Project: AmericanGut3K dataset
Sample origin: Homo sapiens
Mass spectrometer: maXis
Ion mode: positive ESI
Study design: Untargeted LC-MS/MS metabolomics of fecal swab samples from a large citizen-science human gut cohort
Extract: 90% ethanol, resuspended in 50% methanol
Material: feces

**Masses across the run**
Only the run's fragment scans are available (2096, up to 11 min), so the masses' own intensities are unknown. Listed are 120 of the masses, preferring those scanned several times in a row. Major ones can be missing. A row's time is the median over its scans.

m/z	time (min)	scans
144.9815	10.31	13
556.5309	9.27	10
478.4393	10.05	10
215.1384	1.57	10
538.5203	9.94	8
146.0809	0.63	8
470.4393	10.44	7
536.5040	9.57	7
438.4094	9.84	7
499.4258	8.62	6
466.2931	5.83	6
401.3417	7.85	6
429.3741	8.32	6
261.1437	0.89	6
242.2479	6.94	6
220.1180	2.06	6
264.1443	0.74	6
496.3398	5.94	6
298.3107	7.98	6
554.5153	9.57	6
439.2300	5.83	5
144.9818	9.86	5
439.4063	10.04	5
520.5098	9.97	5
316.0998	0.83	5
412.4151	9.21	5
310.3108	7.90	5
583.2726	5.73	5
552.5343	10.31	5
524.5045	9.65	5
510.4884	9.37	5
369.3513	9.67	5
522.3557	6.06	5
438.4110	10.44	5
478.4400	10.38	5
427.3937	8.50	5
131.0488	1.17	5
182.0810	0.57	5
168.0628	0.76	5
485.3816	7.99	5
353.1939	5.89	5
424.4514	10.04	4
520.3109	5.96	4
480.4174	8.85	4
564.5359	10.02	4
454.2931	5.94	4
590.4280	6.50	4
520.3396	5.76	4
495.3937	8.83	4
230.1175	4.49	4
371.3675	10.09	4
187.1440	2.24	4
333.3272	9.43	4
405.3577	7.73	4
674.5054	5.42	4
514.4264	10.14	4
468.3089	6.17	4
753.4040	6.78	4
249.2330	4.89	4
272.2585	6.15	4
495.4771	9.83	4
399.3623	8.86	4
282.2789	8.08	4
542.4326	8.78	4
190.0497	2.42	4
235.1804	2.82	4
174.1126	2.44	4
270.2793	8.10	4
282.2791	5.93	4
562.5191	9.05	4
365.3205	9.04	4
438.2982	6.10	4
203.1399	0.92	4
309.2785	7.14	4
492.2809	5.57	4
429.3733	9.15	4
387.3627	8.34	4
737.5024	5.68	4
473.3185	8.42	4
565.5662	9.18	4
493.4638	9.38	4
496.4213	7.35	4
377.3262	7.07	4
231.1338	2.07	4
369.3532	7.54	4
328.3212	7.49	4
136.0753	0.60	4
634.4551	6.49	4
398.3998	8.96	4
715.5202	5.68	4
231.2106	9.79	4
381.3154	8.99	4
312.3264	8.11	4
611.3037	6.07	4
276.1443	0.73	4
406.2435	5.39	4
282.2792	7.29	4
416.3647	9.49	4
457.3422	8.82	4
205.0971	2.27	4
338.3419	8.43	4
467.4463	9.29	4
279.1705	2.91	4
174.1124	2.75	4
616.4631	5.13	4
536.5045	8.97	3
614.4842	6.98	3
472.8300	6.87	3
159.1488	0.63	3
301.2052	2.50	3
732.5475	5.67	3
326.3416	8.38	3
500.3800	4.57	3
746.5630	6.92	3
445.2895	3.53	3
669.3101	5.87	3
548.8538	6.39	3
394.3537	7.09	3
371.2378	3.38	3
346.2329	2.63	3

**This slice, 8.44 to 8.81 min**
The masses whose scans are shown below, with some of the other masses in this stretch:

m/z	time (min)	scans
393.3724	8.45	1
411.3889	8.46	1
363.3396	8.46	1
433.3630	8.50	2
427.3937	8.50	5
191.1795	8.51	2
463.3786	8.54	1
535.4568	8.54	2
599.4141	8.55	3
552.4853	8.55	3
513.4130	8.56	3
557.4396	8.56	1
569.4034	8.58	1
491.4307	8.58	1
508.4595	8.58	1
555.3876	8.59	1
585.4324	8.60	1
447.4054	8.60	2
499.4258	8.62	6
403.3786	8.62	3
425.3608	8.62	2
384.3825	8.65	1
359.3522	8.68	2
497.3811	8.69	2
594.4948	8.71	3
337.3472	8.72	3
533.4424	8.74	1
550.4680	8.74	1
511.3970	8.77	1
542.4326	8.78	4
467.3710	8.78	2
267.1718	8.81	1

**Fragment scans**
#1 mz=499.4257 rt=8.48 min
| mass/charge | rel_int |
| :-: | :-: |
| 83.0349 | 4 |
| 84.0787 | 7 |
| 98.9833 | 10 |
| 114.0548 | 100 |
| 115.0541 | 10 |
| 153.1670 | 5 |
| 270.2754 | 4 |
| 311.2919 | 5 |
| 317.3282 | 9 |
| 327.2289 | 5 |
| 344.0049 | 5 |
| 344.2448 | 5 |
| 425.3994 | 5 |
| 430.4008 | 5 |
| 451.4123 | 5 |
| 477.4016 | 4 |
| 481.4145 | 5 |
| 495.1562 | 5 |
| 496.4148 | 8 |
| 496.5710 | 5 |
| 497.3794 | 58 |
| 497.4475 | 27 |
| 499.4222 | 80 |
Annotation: Best ion formula, uncertain: C32H55N2O2+. (p = 0.80).
Assigned peaks:
- 114.0548: C5H8NO2+
- 115.0541: C9H7+
- 481.4145: C32H53N2O+ loss of H2O
- 499.4222: C32H55N2O2+ (precursor)

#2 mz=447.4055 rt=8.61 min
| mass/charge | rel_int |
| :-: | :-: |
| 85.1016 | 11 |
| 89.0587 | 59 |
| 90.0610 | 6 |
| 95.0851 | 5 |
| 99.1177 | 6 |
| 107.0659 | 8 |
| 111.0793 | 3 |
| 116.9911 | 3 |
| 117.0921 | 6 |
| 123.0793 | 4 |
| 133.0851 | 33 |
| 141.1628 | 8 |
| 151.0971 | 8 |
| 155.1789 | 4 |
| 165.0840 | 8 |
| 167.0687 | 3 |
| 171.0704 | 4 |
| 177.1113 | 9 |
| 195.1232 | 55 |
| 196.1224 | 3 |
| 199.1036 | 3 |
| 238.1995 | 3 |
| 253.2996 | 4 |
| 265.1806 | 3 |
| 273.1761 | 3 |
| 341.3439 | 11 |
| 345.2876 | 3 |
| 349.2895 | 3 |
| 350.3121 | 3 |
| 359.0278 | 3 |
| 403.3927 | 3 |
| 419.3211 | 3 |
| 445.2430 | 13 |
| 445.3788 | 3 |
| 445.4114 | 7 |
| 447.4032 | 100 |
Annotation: C26H55O5+; most likely C26H54O5 as [M+H]+. No structure assigned. (p = 0.91).
Assigned peaks:
- 85.1016: C6H13+
- 95.0851: C7H11+
- 111.0793: C7H11O+
- 123.0793: C8H11O+
- 141.1628: C10H21+
- 151.0971: C6H15O4+
- 155.1789: C11H23+
- 195.1232: C8H19O5+
- 447.4032: C26H55O5+ (precursor)
Ranked candidates for C26H54O5 [M+H]+:
- 2-[2-[2-(2-octadecoxyethoxy)ethoxy]ethoxy]ethanol, CCCCCCCCCCCCCCCCCCOCCOCCOCCOCCO, p=0.49
- not listed, p=0.51

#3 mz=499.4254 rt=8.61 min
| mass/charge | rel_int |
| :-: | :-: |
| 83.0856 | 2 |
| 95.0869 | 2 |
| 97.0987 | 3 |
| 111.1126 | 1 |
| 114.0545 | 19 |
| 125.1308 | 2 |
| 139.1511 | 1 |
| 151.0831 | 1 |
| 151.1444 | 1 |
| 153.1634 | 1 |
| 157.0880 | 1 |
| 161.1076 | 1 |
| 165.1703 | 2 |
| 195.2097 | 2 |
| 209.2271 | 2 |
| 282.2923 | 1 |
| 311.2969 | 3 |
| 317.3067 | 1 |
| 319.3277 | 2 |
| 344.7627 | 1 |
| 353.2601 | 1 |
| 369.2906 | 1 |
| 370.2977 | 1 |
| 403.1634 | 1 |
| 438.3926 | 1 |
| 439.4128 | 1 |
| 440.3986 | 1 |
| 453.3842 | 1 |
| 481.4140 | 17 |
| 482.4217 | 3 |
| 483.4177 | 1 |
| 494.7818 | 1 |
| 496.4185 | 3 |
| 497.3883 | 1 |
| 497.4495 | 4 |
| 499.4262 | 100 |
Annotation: C32H55N2O2+; most likely C32H54N2O2 as [M+H]+. No structure assigned. (p = 0.76).
Assigned peaks:
- 83.0856: C6H11+
- 114.0545: C5H8NO2+
- 153.1634: C11H21+
- 161.1076: C10H13N2+
- 195.2097: C14H27+
- 481.4140: C32H53N2O+ loss of H2O
- 482.4217: C32H54N2O+•
- 499.4262: C32H55N2O2+ (precursor)

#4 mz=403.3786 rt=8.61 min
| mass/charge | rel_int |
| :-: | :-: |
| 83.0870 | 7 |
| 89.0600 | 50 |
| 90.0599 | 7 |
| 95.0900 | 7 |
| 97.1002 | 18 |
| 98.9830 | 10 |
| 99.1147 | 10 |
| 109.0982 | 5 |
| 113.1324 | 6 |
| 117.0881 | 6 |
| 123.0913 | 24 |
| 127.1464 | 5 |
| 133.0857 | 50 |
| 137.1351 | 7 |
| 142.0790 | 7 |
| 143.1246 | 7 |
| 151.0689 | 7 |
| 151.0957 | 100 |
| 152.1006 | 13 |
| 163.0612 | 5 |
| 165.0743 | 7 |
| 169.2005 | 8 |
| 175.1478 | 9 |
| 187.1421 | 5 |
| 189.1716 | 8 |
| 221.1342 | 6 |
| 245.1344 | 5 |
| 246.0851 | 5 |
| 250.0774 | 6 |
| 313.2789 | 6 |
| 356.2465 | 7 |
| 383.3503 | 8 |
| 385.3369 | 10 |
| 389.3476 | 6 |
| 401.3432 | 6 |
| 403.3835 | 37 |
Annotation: C24H51O4+; most likely C24H50O4 as [M+H]+. No structure assigned. (p = 0.91). Class: Organooxygen compounds.
Assigned peaks:
- 97.1002: C7H13+
- 113.1324: C8H17+
- 151.0957: C6H15O4+
- 175.1478: C13H19+
Ranked candidates for C24H50O4 [M+H]+:
- 2-[2-(2-octadecoxyethoxy)ethoxy]ethanol, CCCCCCCCCCCCCCCCCCOCCOCCOCCO, p=0.43
- 1-[2-[2-(2-nonoxyethoxy)ethoxy]ethoxy]nonane, CCCCCCCCCOCCOCCOCCOCCCCCCCCC, p=0.03
- not listed, p=0.54

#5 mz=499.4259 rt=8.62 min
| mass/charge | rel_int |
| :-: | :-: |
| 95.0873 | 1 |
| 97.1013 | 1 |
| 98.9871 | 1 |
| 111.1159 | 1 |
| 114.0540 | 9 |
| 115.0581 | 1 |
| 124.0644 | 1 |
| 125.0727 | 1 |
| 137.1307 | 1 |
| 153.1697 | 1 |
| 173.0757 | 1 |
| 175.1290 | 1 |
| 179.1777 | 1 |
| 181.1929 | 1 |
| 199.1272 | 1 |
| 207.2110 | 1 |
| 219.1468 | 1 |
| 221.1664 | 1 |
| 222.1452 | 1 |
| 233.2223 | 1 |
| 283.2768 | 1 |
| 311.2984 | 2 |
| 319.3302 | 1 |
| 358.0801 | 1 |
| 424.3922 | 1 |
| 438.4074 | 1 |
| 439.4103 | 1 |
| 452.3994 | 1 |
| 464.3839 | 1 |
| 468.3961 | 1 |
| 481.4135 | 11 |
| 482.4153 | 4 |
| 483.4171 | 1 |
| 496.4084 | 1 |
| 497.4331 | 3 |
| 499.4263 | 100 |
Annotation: Best ion formula, uncertain: C32H55N2O2+. (p = 0.78).
Assigned peaks:
- 97.1013: C7H13+
- 111.1159: C8H15+
- 114.0540: C5H8NO2+
- 207.2110: C15H27+
- 233.2223: C12H29N2O2+
- 424.3922: C30H50N+ loss of C2H5NO2
- 438.4074: C31H52N+ loss of CH3NO2
- 481.4135: C32H53N2O+ loss of H2O
- 499.4263: C32H55N2O2+ (precursor)

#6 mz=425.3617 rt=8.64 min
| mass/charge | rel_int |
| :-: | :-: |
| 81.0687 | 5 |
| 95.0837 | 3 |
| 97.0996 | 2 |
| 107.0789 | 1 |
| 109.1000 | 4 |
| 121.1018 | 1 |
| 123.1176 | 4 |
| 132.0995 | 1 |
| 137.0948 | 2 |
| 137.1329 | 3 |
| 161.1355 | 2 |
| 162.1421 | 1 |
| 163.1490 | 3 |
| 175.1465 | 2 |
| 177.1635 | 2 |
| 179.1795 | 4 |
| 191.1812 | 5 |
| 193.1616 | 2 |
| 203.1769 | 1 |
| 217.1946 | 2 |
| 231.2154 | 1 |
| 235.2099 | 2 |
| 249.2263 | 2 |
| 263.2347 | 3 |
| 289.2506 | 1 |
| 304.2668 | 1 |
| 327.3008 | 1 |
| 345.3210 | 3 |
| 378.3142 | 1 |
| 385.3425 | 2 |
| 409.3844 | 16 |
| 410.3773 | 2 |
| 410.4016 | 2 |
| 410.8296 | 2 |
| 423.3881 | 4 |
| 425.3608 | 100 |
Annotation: Elutes with scan 4, and together they fit one molecule, C24H50O4, as [M+H]+ there and [M+Na]+ here. From this scan alone: Best ion formula, uncertain: C26H49O4+. A better scan would help confirm this.

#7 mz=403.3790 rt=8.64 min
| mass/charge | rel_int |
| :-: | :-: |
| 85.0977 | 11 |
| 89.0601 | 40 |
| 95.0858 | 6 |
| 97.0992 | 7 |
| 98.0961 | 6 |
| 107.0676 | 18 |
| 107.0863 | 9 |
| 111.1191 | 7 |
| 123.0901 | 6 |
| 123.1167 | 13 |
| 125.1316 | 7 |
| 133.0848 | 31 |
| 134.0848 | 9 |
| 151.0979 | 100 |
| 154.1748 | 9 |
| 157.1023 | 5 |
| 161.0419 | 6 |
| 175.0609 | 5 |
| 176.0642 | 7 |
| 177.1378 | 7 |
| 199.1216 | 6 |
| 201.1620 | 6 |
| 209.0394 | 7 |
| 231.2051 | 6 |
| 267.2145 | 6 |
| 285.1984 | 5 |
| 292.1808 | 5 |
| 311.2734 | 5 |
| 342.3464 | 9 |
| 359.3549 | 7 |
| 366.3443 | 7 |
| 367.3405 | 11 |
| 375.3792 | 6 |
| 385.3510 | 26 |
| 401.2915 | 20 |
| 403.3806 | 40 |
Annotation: Ion formula C24H51O4+; adduct and structure open. A better scan would help confirm this.

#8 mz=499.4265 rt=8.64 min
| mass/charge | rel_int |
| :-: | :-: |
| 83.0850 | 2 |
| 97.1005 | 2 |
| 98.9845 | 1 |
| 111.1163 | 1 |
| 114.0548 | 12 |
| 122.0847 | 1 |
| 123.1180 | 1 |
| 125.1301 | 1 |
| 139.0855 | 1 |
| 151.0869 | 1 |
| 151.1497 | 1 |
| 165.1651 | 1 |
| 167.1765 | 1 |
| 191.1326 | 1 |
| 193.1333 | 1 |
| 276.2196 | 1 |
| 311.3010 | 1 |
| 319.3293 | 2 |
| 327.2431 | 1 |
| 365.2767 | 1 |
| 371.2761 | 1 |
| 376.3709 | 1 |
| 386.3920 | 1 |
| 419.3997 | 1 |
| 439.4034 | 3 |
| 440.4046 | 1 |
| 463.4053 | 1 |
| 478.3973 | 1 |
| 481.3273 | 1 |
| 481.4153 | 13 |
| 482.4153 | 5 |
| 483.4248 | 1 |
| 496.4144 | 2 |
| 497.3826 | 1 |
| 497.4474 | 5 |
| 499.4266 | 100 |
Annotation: Best ion formula, uncertain: C32H55N2O2+. A better scan would help confirm this. (p = 0.76).
Assigned peaks:
- 83.0850: C6H11+
- 97.1005: C7H13+
- 111.1163: C8H15+
- 114.0548: C5H8NO2+
- 139.0855: C7H11N2O+
- 151.0869: C8H11N2O+
- 193.1333: C11H17N2O+
- 327.2431: C21H31N2O+
- 419.3997: C27H51N2O+ loss of C5H4O
- 439.4034: C30H51N2+ loss of C2H4O2
- 481.4153: C32H53N2O+ loss of H2O
- 499.4266: C32H55N2O2+ (precursor)

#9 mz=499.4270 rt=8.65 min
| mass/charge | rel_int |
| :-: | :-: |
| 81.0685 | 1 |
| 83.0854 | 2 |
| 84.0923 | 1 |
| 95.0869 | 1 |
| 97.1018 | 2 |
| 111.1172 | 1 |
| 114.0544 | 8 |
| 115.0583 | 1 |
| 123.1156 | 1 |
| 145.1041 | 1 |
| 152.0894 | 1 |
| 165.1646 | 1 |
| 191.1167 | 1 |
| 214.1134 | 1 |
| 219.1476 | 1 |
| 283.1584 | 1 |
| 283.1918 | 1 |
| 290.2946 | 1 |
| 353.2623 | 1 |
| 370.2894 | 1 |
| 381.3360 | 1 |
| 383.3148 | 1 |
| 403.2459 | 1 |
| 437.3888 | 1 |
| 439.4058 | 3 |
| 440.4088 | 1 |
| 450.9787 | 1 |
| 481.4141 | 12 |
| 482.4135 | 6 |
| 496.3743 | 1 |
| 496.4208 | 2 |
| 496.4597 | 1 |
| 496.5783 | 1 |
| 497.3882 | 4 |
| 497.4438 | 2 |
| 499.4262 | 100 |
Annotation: Best ion formula, uncertain: C32H55N2O2+. A better scan would help confirm this. (p = 0.76).
Assigned peaks:
- 83.0854: C6H11+
- 97.1018: C7H13+
- 111.1172: C8H15+
- 114.0544: C5H8NO2+
- 123.1156: C9H15+
- 191.1167: C11H15N2O+
- 437.3888: C30H49N2+ loss of C2H6O2
- 481.4141: C32H53N2O+ loss of H2O
- 499.4262: C32H55N2O2+ (precursor)

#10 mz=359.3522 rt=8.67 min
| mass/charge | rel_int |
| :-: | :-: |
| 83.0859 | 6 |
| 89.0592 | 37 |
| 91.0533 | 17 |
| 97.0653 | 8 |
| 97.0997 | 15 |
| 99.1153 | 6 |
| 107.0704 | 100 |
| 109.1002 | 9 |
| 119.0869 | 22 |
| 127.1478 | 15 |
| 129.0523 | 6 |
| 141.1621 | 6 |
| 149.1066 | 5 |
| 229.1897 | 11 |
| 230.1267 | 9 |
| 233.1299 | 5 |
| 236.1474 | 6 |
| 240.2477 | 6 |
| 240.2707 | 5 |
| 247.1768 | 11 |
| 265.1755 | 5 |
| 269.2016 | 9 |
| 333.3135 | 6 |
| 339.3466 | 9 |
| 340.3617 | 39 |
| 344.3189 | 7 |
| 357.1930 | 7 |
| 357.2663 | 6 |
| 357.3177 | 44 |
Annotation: Ion formula C22H47O3+; adduct and structure open. A better scan would help confirm this.

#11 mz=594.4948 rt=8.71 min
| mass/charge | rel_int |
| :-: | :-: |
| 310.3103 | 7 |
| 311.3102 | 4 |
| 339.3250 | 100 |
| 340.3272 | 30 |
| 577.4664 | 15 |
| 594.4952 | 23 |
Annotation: C32H68NO8+; most likely C32H64O8 as [M+NH4]+. No structure assigned. Much of the strong signal is not assigned to this ion.

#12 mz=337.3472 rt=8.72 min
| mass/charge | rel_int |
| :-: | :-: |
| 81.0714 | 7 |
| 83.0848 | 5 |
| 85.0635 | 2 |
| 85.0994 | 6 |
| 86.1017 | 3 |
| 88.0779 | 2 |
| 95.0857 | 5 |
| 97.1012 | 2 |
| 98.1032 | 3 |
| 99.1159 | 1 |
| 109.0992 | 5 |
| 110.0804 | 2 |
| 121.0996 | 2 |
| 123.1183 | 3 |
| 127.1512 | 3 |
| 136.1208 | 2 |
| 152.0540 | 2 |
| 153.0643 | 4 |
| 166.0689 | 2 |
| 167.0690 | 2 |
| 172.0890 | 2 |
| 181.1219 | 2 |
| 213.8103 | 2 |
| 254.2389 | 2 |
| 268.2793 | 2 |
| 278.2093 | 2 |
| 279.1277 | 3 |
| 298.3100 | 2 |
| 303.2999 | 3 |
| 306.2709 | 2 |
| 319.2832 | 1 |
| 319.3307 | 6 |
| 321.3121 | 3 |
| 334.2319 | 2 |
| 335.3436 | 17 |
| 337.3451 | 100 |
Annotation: Best ion formula, uncertain: C23H45O+. A better scan would help confirm this.

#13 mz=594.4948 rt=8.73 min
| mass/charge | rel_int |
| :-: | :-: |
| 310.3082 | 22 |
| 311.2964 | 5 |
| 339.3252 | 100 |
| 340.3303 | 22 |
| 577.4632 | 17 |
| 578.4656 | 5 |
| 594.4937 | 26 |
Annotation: C32H68NO8+; most likely C32H64O8 as [M+NH4]+. No structure assigned. Much of the strong signal is not assigned to this ion.

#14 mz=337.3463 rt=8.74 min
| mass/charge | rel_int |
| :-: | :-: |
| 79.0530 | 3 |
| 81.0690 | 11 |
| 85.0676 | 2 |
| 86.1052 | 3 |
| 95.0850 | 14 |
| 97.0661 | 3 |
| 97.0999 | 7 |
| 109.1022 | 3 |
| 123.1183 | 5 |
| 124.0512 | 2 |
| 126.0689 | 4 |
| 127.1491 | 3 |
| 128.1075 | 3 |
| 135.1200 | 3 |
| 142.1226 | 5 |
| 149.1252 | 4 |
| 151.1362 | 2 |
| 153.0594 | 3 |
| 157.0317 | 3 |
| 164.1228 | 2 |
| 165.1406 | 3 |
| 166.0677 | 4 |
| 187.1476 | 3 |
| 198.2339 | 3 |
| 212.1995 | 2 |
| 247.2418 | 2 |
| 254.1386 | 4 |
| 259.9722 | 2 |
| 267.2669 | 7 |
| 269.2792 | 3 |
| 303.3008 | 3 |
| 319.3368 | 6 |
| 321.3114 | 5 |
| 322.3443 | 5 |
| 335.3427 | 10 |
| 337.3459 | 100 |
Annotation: Best ion formula, uncertain: C23H45O+.

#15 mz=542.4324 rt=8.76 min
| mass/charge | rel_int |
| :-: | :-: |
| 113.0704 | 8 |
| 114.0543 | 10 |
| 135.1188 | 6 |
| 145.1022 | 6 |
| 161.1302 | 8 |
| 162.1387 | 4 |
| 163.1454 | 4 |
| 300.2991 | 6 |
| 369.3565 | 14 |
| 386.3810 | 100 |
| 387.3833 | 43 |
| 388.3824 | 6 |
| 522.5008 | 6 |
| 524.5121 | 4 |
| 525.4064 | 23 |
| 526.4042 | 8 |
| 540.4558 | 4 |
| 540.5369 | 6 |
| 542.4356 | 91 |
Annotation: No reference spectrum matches. Formula: undetermined. Low-mass fragments fit 114.0543 C5H8NO2+, 113.0704 C5H9N2O+.

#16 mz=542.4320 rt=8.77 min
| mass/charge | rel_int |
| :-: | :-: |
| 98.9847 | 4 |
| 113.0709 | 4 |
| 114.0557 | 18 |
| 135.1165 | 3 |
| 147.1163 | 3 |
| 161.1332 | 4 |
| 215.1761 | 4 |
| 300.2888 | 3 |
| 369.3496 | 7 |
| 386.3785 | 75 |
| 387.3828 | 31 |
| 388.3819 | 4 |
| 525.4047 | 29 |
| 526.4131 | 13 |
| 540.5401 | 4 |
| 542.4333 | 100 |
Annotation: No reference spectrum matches. Formula: undetermined. Precursor loses NH3 to 525.4047. Low-mass fragments fit 113.0709 C5H9N2O+.

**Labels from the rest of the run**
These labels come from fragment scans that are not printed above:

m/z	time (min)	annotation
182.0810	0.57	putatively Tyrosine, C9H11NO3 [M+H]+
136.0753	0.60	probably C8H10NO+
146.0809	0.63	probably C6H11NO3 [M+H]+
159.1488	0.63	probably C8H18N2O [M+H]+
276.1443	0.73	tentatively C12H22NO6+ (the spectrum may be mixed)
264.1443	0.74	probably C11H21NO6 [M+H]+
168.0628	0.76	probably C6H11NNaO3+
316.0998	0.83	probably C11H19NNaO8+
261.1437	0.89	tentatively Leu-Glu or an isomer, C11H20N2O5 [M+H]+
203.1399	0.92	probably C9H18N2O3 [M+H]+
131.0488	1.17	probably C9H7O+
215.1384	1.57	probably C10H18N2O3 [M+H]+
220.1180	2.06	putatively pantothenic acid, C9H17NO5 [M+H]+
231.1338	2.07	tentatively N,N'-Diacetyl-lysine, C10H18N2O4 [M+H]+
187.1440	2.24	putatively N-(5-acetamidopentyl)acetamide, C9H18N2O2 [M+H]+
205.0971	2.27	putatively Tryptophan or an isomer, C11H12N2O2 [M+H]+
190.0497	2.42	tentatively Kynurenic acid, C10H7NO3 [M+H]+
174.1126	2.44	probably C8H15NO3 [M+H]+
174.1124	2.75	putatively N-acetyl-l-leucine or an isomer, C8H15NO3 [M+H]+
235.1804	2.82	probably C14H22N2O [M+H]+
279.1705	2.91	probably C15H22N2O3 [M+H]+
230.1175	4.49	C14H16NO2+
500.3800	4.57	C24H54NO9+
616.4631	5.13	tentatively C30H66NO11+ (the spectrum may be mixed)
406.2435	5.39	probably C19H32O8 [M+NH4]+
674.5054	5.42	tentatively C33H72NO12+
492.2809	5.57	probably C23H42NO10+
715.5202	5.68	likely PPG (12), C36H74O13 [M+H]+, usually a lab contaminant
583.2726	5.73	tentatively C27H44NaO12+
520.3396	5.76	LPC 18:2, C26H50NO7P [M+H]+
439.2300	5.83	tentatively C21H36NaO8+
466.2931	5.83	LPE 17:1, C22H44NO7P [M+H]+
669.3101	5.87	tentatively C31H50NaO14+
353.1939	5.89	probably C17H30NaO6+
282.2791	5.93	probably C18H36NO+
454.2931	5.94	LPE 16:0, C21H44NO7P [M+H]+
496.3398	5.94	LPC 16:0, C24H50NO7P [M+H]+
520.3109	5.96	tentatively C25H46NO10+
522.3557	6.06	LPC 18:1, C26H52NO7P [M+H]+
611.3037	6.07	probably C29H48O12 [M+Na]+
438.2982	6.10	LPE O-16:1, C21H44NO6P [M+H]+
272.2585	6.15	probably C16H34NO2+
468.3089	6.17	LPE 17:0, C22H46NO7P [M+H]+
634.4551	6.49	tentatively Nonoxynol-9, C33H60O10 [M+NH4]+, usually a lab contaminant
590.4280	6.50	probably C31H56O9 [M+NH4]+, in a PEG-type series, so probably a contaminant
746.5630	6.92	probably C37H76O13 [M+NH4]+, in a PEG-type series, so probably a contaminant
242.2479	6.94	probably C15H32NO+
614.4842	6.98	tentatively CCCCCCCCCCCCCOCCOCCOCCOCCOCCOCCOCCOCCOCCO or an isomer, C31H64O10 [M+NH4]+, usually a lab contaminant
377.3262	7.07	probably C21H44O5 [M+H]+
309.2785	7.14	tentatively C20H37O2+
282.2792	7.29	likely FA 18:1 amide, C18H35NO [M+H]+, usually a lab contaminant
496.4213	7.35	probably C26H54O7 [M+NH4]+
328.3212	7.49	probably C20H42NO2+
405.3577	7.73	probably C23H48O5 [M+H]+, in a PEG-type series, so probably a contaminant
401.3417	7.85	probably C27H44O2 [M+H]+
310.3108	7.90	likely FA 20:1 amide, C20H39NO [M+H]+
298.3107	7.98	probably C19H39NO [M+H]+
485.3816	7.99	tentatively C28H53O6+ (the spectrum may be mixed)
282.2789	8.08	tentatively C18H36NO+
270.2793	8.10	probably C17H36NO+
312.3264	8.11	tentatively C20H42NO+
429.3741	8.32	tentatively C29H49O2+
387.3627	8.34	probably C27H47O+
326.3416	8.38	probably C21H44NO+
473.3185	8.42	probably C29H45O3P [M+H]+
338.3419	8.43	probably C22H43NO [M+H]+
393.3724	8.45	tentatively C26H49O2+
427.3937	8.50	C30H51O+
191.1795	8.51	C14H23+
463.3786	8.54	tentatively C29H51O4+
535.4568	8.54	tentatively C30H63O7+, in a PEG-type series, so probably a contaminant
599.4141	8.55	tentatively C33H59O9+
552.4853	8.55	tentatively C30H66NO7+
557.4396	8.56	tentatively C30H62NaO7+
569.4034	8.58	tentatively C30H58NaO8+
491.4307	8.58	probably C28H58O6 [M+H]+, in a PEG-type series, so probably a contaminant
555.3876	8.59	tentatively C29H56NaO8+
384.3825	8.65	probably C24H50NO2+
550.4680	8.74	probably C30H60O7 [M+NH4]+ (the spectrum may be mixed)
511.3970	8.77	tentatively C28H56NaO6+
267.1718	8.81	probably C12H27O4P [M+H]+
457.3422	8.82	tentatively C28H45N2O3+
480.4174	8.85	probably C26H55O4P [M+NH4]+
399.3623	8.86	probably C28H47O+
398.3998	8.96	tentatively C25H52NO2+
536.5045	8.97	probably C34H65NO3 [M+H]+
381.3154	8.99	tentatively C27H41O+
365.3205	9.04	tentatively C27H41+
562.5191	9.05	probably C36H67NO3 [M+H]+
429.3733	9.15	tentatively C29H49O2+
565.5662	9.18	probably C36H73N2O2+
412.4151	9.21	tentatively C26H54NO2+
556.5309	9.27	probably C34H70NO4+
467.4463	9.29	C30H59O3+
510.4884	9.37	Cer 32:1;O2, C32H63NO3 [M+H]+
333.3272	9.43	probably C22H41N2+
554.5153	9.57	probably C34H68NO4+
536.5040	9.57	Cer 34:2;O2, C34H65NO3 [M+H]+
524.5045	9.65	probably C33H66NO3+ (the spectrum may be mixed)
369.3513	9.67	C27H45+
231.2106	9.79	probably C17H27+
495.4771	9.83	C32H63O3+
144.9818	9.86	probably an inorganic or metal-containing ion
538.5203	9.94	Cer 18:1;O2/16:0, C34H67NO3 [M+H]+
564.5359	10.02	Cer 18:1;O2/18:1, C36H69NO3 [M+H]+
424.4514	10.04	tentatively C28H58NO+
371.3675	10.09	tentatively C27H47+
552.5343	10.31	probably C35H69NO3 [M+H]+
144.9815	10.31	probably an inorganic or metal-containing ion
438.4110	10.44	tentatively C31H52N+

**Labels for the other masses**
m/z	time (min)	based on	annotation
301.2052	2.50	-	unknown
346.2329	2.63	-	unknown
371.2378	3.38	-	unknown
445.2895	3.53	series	likely a PEG-type polymer or detergent, in a series 44.026 Da apart in neutral mass
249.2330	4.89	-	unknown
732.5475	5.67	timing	probably [M+NH4]+ of the molecule that gives 715.5202 (likely PPG (12)), usually a lab contaminant
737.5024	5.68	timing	probably [M+Na]+ of the molecule that gives 715.5202 (likely PPG (12)), usually a lab contaminant
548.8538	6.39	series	likely a PEG-type polymer or detergent, in a series 44.026 Da apart in neutral mass
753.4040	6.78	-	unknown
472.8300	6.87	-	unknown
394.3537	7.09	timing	probably [M+NH4]+ of the molecule that gives 377.3262 (C21H44O5)
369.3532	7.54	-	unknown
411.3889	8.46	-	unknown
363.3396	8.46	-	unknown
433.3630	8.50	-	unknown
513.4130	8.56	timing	probably [M+Na]+ of the molecule that gives 491.4307 (C28H58O6), in a PEG-type series, so probably a contaminant
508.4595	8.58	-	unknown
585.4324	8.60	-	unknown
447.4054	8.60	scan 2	probably C26H54O5 [M+H]+, in a PEG-type series, so probably a contaminant
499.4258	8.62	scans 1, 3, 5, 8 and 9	probably C32H54N2O2 [M+H]+
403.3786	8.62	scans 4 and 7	probably C24H50O4 [M+H]+, in a PEG-type series, so probably a contaminant
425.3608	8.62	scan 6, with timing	tentatively C26H49O4+, though it may just be [M+Na]+ of the molecule that gives 403.3786 (C24H50O4)
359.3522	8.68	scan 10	probably C22H47O3+, in a PEG-type series, so probably a contaminant
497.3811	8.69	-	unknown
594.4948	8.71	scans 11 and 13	probably C32H64O8 [M+NH4]+ (the spectrum may be mixed)
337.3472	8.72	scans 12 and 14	tentatively C23H45O+
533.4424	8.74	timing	probably [M+H]+ of the molecule that gives 550.4680 (C30H60O7)
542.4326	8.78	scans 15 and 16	unknown
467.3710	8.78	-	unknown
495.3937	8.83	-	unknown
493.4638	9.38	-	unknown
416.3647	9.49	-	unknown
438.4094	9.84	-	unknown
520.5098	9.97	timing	probably [M+H-H2O]+ of the molecule that gives 538.5203 (Cer 18:1;O2/16:0)
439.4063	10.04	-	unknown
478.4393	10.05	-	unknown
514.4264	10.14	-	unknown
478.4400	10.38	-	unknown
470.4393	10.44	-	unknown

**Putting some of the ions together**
- At 5.68 min, 3 masses probably come from one molecule, likely PPG (12) (C36H74O13), usually a lab contaminant: 715.5202 [M+H]+, 737.5024 [M+Na]+ and 732.5475 [M+NH4]+.
- At 7.07 min, 2 masses probably come from one molecule, C21H44O5: 377.3262 [M+H]+ and 394.3537 [M+NH4]+.
- At 8.58 min, 2 masses probably come from one molecule, C28H58O6, in a PEG-type series, so probably a contaminant: 491.4307 [M+H]+ and 513.4130 [M+Na]+.
- At 8.74 min, 2 masses probably come from one molecule, C30H60O7: 550.4680 [M+NH4]+ and 533.4424 [M+H]+.
- At 9.94 min, 2 masses probably come from one molecule, Cer 18:1;O2/16:0 (C34H67NO3): 538.5203 [M+H]+ and 520.5098 [M+H-H2O]+.